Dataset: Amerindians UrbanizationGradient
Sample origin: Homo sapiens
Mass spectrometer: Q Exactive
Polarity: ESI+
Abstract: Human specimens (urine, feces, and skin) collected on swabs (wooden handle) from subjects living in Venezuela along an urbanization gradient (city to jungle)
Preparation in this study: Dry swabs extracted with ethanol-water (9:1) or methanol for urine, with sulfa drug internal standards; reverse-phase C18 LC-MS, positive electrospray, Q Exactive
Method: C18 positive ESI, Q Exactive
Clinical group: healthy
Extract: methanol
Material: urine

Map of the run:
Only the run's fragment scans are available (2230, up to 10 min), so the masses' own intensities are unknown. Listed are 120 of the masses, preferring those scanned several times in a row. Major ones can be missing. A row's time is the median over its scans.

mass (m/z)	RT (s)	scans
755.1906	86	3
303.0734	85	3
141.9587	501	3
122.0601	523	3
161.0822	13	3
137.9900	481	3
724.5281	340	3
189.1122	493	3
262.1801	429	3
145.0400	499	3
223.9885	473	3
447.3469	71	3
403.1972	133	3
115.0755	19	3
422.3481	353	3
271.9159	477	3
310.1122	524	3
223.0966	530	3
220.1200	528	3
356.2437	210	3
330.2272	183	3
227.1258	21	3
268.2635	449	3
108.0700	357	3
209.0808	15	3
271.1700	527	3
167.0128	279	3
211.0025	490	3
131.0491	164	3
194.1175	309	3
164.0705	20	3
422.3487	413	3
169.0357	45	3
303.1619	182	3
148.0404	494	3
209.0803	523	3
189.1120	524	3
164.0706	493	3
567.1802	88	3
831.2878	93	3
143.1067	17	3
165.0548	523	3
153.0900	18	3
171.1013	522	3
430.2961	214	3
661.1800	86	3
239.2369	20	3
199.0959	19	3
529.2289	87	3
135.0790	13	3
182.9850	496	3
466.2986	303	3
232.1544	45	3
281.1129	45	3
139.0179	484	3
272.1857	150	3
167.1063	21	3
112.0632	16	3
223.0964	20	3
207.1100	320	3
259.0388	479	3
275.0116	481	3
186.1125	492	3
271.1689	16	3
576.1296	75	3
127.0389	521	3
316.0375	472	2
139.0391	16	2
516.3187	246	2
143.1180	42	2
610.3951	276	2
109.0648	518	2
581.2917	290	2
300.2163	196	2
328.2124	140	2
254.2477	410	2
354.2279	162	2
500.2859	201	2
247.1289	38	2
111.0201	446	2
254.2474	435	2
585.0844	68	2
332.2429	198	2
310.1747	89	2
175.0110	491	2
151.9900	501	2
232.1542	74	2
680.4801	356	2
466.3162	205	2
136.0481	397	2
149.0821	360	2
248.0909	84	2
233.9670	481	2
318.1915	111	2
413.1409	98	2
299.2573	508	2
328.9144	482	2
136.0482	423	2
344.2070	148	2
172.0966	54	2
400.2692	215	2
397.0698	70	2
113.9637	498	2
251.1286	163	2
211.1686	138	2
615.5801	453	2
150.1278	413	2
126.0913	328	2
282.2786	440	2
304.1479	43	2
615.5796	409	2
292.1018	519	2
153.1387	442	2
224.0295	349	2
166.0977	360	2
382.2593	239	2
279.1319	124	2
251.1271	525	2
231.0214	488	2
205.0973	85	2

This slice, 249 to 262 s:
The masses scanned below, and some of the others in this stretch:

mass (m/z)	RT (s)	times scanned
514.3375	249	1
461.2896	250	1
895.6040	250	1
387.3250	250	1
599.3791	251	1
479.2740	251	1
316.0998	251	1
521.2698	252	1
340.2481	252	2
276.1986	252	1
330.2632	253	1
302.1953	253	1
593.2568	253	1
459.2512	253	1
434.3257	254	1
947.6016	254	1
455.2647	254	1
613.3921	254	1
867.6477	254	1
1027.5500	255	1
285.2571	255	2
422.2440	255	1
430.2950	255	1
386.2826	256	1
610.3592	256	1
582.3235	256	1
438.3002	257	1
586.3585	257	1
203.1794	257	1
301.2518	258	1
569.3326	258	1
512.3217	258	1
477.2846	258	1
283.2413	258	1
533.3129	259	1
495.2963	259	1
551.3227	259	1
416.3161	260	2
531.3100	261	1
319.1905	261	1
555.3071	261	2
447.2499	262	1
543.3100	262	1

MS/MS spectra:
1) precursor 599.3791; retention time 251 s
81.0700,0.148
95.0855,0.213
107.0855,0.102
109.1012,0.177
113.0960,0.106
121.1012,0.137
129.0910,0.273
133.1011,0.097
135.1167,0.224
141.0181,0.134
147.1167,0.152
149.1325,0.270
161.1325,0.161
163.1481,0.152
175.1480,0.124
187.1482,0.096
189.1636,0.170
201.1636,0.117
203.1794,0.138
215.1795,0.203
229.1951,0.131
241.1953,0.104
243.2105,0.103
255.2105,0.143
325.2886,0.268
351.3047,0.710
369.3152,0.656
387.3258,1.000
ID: Likely formula C32H54O10 ([M+H]+, ion C32H55O10+). (p = 0.80).
Assigned peaks:
81.0700 = C6H9+
95.0855 = C7H11+
107.0855 = C8H11+
109.1012 = C8H13+
113.0960 = C7H13O+
121.1012 = C9H13+
129.0910 = C7H13O2+
133.1011 = C10H13+
135.1167 = C10H15+
141.0181 = C6H5O4+
147.1167 = C11H15+
149.1325 = C11H17+
161.1325 = C12H17+
163.1481 = C12H19+
175.1480 = C13H19+
187.1482 = C14H19+
189.1636 = C14H21+
201.1636 = C15H21+
203.1794 = C15H23+
215.1795 = C16H23+
229.1951 = C17H25+
241.1953 = C18H25+
243.2105 = C18H27+
255.2105 = C19H27+
325.2886 = C24H37+
369.3152 = C26H41O+
387.3258 = C26H43O2+

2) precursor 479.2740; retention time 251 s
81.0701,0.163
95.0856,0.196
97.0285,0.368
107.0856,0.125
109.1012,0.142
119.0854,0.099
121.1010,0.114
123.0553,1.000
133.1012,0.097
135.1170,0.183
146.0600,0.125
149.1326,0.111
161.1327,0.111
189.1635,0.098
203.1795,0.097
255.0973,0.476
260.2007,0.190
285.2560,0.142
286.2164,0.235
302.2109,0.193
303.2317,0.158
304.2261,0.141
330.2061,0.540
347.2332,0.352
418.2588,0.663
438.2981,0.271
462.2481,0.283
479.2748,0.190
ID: Ion formula probably C25H39N2O7+. This scan alone may not settle the call. (p = 0.85).
Assigned peaks:
81.0701 = C6H9+
95.0856 = C7H11+
97.0285 = C5H5O2+
107.0856 = C8H11+
109.1012 = C8H13+
119.0854 = C9H11+
121.1010 = C9H13+
123.0553 = C6H7N2O+
133.1012 = C10H13+
135.1170 = C10H15+
146.0600 = C9H8NO+
149.1326 = C11H17+
161.1327 = C12H17+
189.1635 = C14H21+
203.1795 = C15H23+
255.0973 = C11H15N2O5+
260.2007 = C17H26NO+
286.2164 = C19H28NO+
302.2109 = C19H28NO2+
303.2317 = C20H31O2+
304.2261 = C19H30NO2+
330.2061 = C20H28NO3+
347.2332 = C20H31N2O3+
418.2588 = C24H36NO5+
462.2481 = C25H36NO7+
479.2748 = C25H39N2O7+ (precursor)

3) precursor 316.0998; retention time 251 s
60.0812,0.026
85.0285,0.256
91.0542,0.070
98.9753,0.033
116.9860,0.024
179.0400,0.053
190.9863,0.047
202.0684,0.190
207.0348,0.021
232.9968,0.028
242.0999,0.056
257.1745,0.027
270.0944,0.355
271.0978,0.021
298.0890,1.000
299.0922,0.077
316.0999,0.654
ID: Likely formula C17H17NO3S ([M+H]+, ion C17H18NO3S+). (p = 0.91).
Assigned peaks:
85.0285 = C4H5O2+
91.0542 = C7H7+
202.0684 = C12H12NS+
242.0999 = C15H16NS+
270.0944 = C16H16NOS+
298.0890 = C17H16NO2S+
316.0999 = C17H18NO3S+ (precursor)

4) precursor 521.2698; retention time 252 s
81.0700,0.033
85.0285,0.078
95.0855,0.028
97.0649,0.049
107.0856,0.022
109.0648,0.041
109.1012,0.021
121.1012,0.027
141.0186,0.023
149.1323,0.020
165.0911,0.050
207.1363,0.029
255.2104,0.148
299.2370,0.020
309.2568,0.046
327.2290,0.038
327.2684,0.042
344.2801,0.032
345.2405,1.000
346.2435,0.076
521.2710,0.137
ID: Likely formula C26H42O9 ([M+Na]+, ion C26H42NaO9+). (p = 0.89).
Assigned peaks:
85.0285 = C4H5O2+
97.0649 = C6H9O+
109.0648 = C7H9O+
165.0911 = C10H13O2+
255.2104 = C19H27+
327.2684 = C23H35O+
345.2405 = C20H34NaO3+
521.2710 = C26H42NaO9+ (precursor)

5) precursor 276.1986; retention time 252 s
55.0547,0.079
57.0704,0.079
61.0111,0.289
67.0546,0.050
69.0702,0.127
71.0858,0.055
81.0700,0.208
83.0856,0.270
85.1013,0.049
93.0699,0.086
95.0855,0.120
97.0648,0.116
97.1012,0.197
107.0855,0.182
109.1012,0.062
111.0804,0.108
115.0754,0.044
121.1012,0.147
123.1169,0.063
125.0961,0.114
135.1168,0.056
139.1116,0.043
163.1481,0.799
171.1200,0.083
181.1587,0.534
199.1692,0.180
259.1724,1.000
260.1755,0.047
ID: Formula candidates: C14H30NO2S+ 0.87. If right, neutral C14H29NO2S, [M+H]+. Under C14H30NO2S+: fragments: 259.1724 C14H27O2S+, 199.1692 C12H23O2+, 181.1587 C12H21O+, 171.1200 C10H19S+, 163.1481 C12H19+, 139.1116 C9H15O+, 135.1168 C10H15+, 125.0961 C8H13O+, 123.1169 C9H15+, 121.1012 C9H13+, 115.0754 C6H11O2+, 111.0804 C7H11O+, 109.1012 C8H13+, 107.0855 C8H11+, 97.1012 C7H13+, 97.0648 C6H9O+, 95.0855 C7H11+, 93.0699 C7H9+, 85.1013 C6H13+, 83.0856 C6H11+, 81.0700 C6H9+, 71.0858 C5H11+, 69.0702 C5H9+, 67.0546 C5H7+, 61.0111 C2H5S+, 57.0704 C4H9+, 55.0547 C4H7+. Losses from the precursor: NH3 to 259.1724.

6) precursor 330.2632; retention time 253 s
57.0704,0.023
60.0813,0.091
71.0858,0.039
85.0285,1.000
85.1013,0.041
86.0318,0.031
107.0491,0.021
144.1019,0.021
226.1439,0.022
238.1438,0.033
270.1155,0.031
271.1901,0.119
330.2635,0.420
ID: acylcarnitine; CAR 11:0; C18H35NO4; [M+H]+. Branching and the place of the chain on the backbone are not determined.
Assigned peaks:
60.0813 = C3H10N+
85.0285 = C4H5O2+
85.1013 = C6H13+
271.1901 = C15H27O4+
330.2635 = C18H36NO4+ (precursor)

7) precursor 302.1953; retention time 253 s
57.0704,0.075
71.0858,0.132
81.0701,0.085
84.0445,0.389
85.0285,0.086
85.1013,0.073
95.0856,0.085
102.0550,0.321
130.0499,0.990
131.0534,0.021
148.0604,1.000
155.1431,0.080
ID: Putatively Glu-C10:0 (C15H27NO5, [M+H]+): CCCCCCCCCC(=O)NC(CCC(=O)O)C(=O)O.
Assigned peaks:
57.0704 = C4H9+ (*CCCC)
71.0858 = C5H11+ (*CCCCC)
81.0701 = C6H9+
84.0445 = C4H6NO+
85.1013 = C6H13+ (*CCCCCC)
95.0856 = C7H11+
102.0550 = C4H8NO2+
130.0499 = C5H8NO3+
148.0604 = C5H10NO4+ (*NC(CCC(=O)O)C(=O)O)
155.1431 = C10H19O+ (*C(=O)CCCCCCCCC)

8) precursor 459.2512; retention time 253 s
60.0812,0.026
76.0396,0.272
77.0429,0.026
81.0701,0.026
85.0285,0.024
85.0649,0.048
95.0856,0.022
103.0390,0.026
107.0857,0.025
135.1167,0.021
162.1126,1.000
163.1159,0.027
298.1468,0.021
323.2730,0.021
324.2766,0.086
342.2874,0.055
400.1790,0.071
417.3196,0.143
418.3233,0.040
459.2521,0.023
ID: Formula candidates: C22H39N2O6S+ 0.11. By mass alone: 162.1126 C7H16NO3+, 76.0396 C2H6NO2+.

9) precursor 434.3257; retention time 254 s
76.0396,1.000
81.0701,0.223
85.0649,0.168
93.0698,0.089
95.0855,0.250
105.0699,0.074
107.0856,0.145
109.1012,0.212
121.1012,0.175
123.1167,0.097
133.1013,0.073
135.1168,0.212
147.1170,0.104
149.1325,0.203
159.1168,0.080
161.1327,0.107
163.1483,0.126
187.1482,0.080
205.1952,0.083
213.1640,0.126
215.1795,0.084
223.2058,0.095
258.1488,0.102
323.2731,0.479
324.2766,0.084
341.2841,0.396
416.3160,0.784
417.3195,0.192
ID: Level 2: Glycolithocholic acid | C26H43NO4 | [M+H]+ | CC(CCC(=O)NCC(=O)O)C1CCC2C3CCC4CC(O)CCC4(C)C3CCC12C.
Assigned peaks:
76.0396 = C2H6NO2+
81.0701 = C6H9+
85.0649 = C5H9O+
93.0698 = C7H9+
95.0855 = C7H11+
105.0699 = C8H9+
107.0856 = C8H11+
109.1012 = C8H13+
121.1012 = C9H13+
123.1167 = C9H15+
133.1013 = C10H13+
135.1168 = C10H15+
147.1170 = C11H15+
149.1325 = C11H17+
159.1168 = C12H15+
161.1327 = C12H17+
163.1483 = C12H19+
187.1482 = C14H19+
213.1640 = C16H21+
215.1795 = C16H23+
323.2731 = C24H35+
341.2841 = C24H37O+
416.3160 = C26H42NO3+

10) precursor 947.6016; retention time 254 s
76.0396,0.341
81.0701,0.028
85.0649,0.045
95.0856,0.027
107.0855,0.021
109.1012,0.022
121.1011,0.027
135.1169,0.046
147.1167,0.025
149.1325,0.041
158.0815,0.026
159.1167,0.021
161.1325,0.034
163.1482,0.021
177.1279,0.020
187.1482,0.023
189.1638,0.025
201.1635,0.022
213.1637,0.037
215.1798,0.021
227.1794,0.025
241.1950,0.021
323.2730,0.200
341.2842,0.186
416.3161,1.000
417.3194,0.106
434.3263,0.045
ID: Ion formula probably C53H88O12P+.

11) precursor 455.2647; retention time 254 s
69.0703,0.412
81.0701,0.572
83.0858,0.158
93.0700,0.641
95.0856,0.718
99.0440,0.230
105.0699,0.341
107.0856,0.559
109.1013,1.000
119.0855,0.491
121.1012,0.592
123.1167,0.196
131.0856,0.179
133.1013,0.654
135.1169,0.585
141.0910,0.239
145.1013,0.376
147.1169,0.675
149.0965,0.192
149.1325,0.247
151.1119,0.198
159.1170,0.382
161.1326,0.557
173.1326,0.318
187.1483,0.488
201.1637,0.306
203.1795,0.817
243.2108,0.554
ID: The ion is C24H39O8+. (p = 0.93).
Assigned peaks:
69.0703 = C5H9+
81.0701 = C6H9+
83.0858 = C6H11+
93.0700 = C7H9+
95.0856 = C7H11+
99.0440 = C5H7O2+
105.0699 = C8H9+
107.0856 = C8H11+
109.1013 = C8H13+
119.0855 = C9H11+
121.1012 = C9H13+
123.1167 = C9H15+
131.0856 = C10H11+
133.1013 = C10H13+
135.1169 = C10H15+
141.0910 = C8H13O2+
145.1013 = C11H13+
147.1169 = C11H15+
149.0965 = C10H13O+
149.1325 = C11H17+
151.1119 = C10H15O+
159.1170 = C12H15+
161.1326 = C12H17+
173.1326 = C13H17+
187.1483 = C14H19+
201.1637 = C15H21+
203.1795 = C15H23+
243.2108 = C18H27+

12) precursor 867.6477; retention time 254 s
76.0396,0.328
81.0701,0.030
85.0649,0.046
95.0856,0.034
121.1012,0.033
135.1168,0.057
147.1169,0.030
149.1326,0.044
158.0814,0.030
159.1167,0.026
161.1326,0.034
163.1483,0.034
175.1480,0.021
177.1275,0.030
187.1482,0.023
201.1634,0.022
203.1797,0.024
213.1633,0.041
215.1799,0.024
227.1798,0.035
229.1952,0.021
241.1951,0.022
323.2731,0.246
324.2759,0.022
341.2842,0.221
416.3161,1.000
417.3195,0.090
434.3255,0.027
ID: The ion is C52H87N2O8+. (p = 1.00).
Assigned peaks:
76.0396 = C2H6NO2+
85.0649 = C5H9O+
135.1168 = C10H15+
149.1326 = C11H17+
213.1633 = C16H21+
323.2731 = C24H35+
341.2842 = C24H37O+
416.3161 = C26H42NO3+

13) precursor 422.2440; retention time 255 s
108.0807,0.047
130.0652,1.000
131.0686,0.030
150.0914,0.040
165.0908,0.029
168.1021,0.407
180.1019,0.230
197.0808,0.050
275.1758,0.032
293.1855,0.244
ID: Likely formula C25H31N3O3 ([M+H]+, ion C25H32N3O3+). (p = 0.90).
Assigned peaks:
108.0807 = C7H10N+
130.0652 = C9H8N+
150.0914 = C9H12NO+
168.1021 = C9H14NO2+
180.1019 = C10H14NO2+
293.1855 = C16H25N2O3+

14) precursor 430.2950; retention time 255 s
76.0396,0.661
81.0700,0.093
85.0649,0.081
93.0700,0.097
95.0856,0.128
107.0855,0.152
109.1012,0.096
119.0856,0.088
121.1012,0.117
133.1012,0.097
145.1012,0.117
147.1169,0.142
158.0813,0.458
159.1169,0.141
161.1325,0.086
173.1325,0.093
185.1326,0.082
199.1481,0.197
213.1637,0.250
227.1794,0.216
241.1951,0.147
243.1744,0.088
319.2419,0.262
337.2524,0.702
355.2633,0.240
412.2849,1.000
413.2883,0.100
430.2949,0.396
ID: Likely glycohyocholic acid, CC(CCC(=O)NCC(=O)O)C1CCC2C3C(O)C(O)C4CC(O)CCC4(C)C3CCC12C (C26H43NO6, [M+H-2H2O]+). (p = 0.85).
Assigned peaks:
76.0396 = C2H6NO2+
81.0700 = C6H9+
85.0649 = C5H9O+
93.0700 = C7H9+
95.0856 = C7H11+
107.0855 = C8H11+
109.1012 = C8H13+
119.0856 = C9H11+
121.1012 = C9H13+
133.1012 = C10H13+
145.1012 = C11H13+
147.1169 = C11H15+
158.0813 = C7H12NO3+ (*C(C)CCC(=O)NCC(=O)O)
159.1169 = C12H15+
161.1325 = C12H17+
173.1325 = C13H17+
185.1326 = C14H17+
199.1481 = C15H19+
213.1637 = C16H21+
227.1794 = C17H23+
241.1951 = C18H25+
243.1744 = C17H23O+
319.2419 = C24H31+
337.2524 = C24H33O+
355.2633 = C24H35O2+
412.2849 = C26H38NO3+
430.2949 = C26H40NO4+ (precursor)
Candidates for C26H43NO6 [M+H-2H2O]+, with the chance of each:
0.85 glycohyocholic acid, CC(CCC(=O)NCC(=O)O)C1CCC2C3C(O)C(O)C4CC(O)CCC4(C)C3CCC12C
0.15 none of these

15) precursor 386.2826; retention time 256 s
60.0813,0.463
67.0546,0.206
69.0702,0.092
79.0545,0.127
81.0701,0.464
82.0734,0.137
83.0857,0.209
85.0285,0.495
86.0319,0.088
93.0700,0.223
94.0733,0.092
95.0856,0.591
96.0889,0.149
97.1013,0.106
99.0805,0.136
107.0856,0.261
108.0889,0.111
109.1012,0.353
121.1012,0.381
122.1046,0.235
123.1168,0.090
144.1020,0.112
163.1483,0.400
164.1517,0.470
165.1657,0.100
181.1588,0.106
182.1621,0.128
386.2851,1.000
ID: By mass alone: 163.1483 C12H19+, 144.1020 C7H14NO2+, 123.1168 C9H15+, 121.1012 C9H13+, 109.1012 C8H13+, 107.0856 C8H11+, 99.0805 C6H11O+, 97.1013 C7H13+, 95.0856 C7H11+, 93.0700 C7H9+, 85.0285 C4H5O2+, 83.0857 C6H11+, 81.0701 C6H9+, 79.0545 C6H7+, 69.0702 C5H9+, 67.0546 C5H7+, 60.0813 C3H10N+. Commonly read as 85.0285 (the acylcarnitine marker), though other structures fit.

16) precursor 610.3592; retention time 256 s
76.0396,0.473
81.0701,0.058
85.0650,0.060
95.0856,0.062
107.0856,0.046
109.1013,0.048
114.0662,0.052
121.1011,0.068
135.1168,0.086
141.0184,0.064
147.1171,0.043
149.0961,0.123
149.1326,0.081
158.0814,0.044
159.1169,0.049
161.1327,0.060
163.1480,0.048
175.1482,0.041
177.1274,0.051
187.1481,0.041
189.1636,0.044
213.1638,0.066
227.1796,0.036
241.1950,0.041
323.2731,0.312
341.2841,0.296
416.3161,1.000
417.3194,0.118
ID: Tentatively CC(CCC(=O)NCC(=O)O)C1CCC2C3CCC4CC(OC5OC(C(=O)O)C(O)C(O)C5O)CCC4(C)C3CCC12C or a related isomer (C32H51NO10, [M+H]+). (p = 0.52).
Assigned peaks:
76.0396 = C2H6NO2+
81.0701 = C6H9+
85.0650 = C5H9O+
95.0856 = C7H11+
107.0856 = C8H11+
109.1013 = C8H13+
121.1011 = C9H13+
135.1168 = C10H15+
141.0184 = C6H5O4+
147.1171 = C11H15+
149.0961 = C10H13O+
149.1326 = C11H17+
158.0814 = C7H12NO3+
159.1169 = C12H15+
161.1327 = C12H17+
163.1480 = C12H19+
175.1482 = C13H19+
177.1274 = C12H17O+
187.1481 = C14H19+
189.1636 = C14H21+
213.1638 = C16H21+
241.1950 = C18H25+
323.2731 = C24H35+
341.2841 = C24H37O+
416.3161 = C26H42NO3+
Candidates for C32H51NO10 [M+H]+, with the chance of each:
0.33 CC(CCC(=O)NCC(=O)O)C1CCC2C3CCC4CC(OC5OC(C(=O)O)C(O)C(O)C5O)CCC4(C)C3CCC12C
0.04 CC(CCC(=O)NCC(=O)O)C1CCC2C3CCC4CC(OC(=O)C(O)C(O)C(O)C(O)C=O)CCC4(C)C3CCC12C (in silico)
0.63 none of these

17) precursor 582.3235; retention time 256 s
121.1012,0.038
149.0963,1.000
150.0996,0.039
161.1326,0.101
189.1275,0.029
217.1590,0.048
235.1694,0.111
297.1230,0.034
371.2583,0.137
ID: Ion formula probably C28H49NNaO10+. This ion alone may not settle the call. (p = 0.51).
Assigned peaks:
149.0963 = C10H13O+
161.1326 = C12H17+
217.1590 = C15H21O+
235.1694 = C15H23O2+

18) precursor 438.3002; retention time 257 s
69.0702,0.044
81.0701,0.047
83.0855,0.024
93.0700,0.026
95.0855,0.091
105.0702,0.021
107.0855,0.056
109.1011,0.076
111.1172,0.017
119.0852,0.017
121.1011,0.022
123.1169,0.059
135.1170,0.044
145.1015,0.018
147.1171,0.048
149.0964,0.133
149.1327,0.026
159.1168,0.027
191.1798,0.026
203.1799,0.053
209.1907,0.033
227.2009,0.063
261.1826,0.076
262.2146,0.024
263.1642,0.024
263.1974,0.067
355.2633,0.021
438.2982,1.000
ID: By mass alone: 159.1168 C12H15+, 149.1327 C11H17+, 149.0964 C10H13O+, 147.1171 C11H15+, 145.1015 C11H13+, 135.1170 C10H15+, 123.1169 C9H15+, 121.1011 C9H13+, 119.0852 C9H11+, 111.1172 C8H15+, 109.1011 C8H13+, 107.0855 C8H11+, 105.0702 C8H9+, 95.0855 C7H11+, 93.0700 C7H9+, 83.0855 C6H11+, 81.0701 C6H9+, 69.0702 C5H9+.

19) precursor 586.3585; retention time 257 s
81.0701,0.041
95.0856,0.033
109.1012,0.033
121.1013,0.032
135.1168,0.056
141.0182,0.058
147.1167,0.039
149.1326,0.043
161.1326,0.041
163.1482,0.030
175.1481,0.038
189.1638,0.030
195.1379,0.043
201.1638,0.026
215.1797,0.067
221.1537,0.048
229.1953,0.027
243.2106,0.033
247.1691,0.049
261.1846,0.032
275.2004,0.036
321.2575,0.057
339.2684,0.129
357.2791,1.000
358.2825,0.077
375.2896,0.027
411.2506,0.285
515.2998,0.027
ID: Likely formula C30H48O10 ([M+NH4]+, ion C30H52NO10+). (p = 0.97).
Assigned peaks:
81.0701 = C6H9+
135.1168 = C10H15+
141.0182 = C6H5O4+
149.1326 = C11H17+
161.1326 = C12H17+
195.1379 = C12H19O2+
215.1797 = C16H23+
221.1537 = C14H21O2+
247.1691 = C16H23O2+
321.2575 = C24H33+
357.2791 = C24H37O2+
Candidates for C30H48O10 [M+NH4]+, with the chance of each:
0.14 CC(CCC(=O)O)C1CCC2C3C(O)CC4CC(OC5OC(C(=O)O)C(O)C(O)C5O)CCC4(C)C3CCC12C
0.11 chenodeoxycholoyl-24-O-(beta-glucuronate), CC(CCC(=O)OC1OC(C(=O)O)C(O)C(O)C1O)C1CCC2C3C(O)CC4CC(O)CCC4(C)C3CCC12C
0.06 hyodeoxycholate 6-O-(beta-glucuronate), CC(CCC(=O)O)C1CCC2C3CC(OC4OC(C(=O)O)C(O)C(O)C4O)C4CC(O)CCC4(C)C3CCC12C
0.05 deoxycholic acid 3-glucuronide, CC(CCC(=O)O)C1CCC2C3CCC4CC(OC5OC(C(=O)O)C(O)C(O)C5O)CCC4(C)C3CC(O)C12C
0.64 none of these

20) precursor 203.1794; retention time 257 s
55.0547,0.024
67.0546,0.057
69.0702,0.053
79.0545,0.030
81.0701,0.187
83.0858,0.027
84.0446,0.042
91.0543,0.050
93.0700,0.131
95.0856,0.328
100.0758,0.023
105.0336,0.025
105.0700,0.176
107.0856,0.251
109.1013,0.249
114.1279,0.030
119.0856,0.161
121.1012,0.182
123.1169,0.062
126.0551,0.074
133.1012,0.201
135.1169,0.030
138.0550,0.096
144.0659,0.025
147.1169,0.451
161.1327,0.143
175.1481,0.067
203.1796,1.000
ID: The ion is C15H23+. (p = 1.00).
Assigned peaks:
55.0547 = C4H7+
67.0546 = C5H7+
69.0702 = C5H9+
79.0545 = C6H7+
81.0701 = C6H9+
83.0858 = C6H11+
91.0543 = C7H7+
93.0700 = C7H9+
95.0856 = C7H11+
105.0700 = C8H9+
107.0856 = C8H11+
109.1013 = C8H13+
119.0856 = C9H11+
121.1012 = C9H13+
123.1169 = C9H15+
133.1012 = C10H13+
135.1169 = C10H15+
147.1169 = C11H15+
161.1327 = C12H17+
175.1481 = C13H19+
203.1796 = C15H23+ (precursor)

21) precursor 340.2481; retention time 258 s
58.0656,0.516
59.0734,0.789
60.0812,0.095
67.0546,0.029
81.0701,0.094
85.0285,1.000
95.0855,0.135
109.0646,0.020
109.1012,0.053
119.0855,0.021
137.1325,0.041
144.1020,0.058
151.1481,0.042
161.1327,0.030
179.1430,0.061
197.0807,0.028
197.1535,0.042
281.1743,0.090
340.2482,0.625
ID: Fragments are those of a acylcarnitine. Mass fits CAR 12:2, C19H33NO4, as [M+H]+. Double-bond position and branching are not determined.
Assigned peaks:
58.0656 = C3H8N+
60.0812 = C3H10N+
81.0701 = C6H9+
85.0285 = C4H5O2+
95.0855 = C7H11+
109.1012 = C8H13+
137.1325 = C10H17+
144.1020 = C7H14NO2+
151.1481 = C11H19+
179.1430 = C12H19O+
197.1535 = C12H21O2+
281.1743 = C16H25O4+
340.2482 = C19H34NO4+ (precursor)

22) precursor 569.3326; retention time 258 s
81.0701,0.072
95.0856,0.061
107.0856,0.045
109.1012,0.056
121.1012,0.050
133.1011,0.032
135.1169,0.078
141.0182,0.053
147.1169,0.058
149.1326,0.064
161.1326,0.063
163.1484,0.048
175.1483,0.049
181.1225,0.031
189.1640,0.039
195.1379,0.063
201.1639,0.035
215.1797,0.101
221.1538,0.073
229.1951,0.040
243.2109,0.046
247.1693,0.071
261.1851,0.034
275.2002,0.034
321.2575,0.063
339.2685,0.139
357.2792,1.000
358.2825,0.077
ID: Comes out with scan 19, and the two masses fit one molecule, C30H48O10, as [M+NH4]+ there and [M+H]+ here. Likely CC(CCC(=O)O)C1CCC2C3C(O)CC4CC(OC5OC(C(=O)O)C(O)C(O)C5O)CCC4(C)C3CCC12C or a close isomer (C30H48O10, [M+H]+). (p = 0.86). Likely class: Steroids and steroid derivatives.
Assigned peaks:
81.0701 = C6H9+
95.0856 = C7H11+
107.0856 = C8H11+
109.1012 = C8H13+
121.1012 = C9H13+
135.1169 = C10H15+
141.0182 = C6H5O4+
147.1169 = C11H15+
149.1326 = C11H17+
161.1326 = C12H17+
163.1484 = C12H19+
175.1483 = C13H19+
195.1379 = C12H19O2+
215.1797 = C16H23+
221.1538 = C14H21O2+
229.1951 = C17H25+
243.2109 = C18H27+
247.1693 = C16H23O2+
339.2685 = C24H35O+
357.2792 = C24H37O2+

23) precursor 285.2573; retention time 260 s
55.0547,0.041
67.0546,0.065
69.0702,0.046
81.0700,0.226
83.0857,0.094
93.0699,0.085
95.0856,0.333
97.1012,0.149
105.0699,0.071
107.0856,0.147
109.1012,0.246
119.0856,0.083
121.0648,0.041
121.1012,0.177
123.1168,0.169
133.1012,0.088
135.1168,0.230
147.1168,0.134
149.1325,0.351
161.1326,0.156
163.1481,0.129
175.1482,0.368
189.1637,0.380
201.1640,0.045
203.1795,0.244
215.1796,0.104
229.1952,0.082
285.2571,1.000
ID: The ion is C21H33+. (p = 1.00).
Assigned peaks:
55.0547 = C4H7+
67.0546 = C5H7+
69.0702 = C5H9+
81.0700 = C6H9+
83.0857 = C6H11+
93.0699 = C7H9+
95.0856 = C7H11+
97.1012 = C7H13+
105.0699 = C8H9+
107.0856 = C8H11+
109.1012 = C8H13+
119.0856 = C9H11+
121.1012 = C9H13+
123.1168 = C9H15+
133.1012 = C10H13+
135.1168 = C10H15+
147.1168 = C11H15+
149.1325 = C11H17+
161.1326 = C12H17+
163.1481 = C12H19+
175.1482 = C13H19+
189.1637 = C14H21+
201.1640 = C15H21+
203.1795 = C15H23+
215.1796 = C16H23+
229.1952 = C17H25+
285.2571 = C21H33+ (precursor)

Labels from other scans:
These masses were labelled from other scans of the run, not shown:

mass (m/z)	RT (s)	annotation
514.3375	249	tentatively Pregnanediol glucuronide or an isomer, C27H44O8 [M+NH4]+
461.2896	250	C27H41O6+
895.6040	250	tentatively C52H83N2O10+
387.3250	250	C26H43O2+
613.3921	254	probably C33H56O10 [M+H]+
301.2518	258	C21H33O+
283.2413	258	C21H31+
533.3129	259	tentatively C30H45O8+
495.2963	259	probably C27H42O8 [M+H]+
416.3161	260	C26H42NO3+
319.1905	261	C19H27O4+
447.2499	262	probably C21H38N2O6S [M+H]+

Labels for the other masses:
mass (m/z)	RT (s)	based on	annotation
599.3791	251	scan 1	probably C32H54O10 [M+H]+
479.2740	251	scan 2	tentatively C25H39N2O7+
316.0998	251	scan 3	probably C17H17NO3S [M+H]+
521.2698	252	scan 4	probably C26H42O9 [M+Na]+
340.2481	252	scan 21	CAR 12:2, C19H33NO4 [M+H]+
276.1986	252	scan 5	unknown
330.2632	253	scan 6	CAR 11:0, C18H35NO4 [M+H]+
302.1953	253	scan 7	putatively Glu-C10:0, C15H27NO5 [M+H]+
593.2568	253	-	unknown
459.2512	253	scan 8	unknown
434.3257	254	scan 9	putatively Glycolithocholic acid, C26H43NO4 [M+H]+
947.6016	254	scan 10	tentatively C53H88O12P+
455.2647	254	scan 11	C24H39O8+
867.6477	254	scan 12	C52H87N2O8+
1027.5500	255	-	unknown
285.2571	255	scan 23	C21H33+
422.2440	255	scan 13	probably C25H31N3O3 [M+H]+
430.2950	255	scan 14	likely glycohyocholic acid, C26H43NO6 [M+H-2H2O]+
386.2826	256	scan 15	unknown
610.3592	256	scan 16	tentatively CC(CCC(=O)NCC(=O)O)C1CCC2C3CCC4CC(OC5OC(C(=O)O)C(O)C(O)C5O)CCC4(C)C3CCC12C or an isomer, C32H51NO10 [M+H]+
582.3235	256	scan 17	tentatively C28H49NNaO10+
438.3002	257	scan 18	unknown
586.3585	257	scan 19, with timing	probably [M+NH4]+ of the molecule that gives 569.3326 (C30H48O10)
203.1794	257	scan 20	C15H23+
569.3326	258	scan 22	likely CC(CCC(=O)O)C1CCC2C3C(O)CC4CC(OC5OC(C(=O)O)C(O)C(O)C5O)CCC4(C)C3CCC12C or an isomer, C30H48O10 [M+H]+
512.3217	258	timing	probably [M+NH4]+ of the molecule that gives 495.2963 (C27H42O8)
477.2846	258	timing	probably [M+H-H2O]+ of the molecule that gives 495.2963 (C27H42O8)
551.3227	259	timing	probably [M+H-H2O]+ of the molecule that gives 569.3326 (C30H48O10)
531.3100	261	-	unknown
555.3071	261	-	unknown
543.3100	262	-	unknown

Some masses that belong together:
- At 258 s, 3 masses probably come from one molecule, likely CC(CCC(=O)O)C1CCC2C3C(O)CC4CC(OC5OC(C(=O)O)C(O)C(O)C5O)CCC4(C)C3CCC12C or an isomer (C30H48O10): 569.3326 [M+H]+, 586.3585 [M+NH4]+ and 551.3227 [M+H-H2O]+.
- At 259 s, 3 masses probably come from one molecule, C27H42O8: 495.2963 [M+H]+, 512.3217 [M+NH4]+ and 477.2846 [M+H-H2O]+.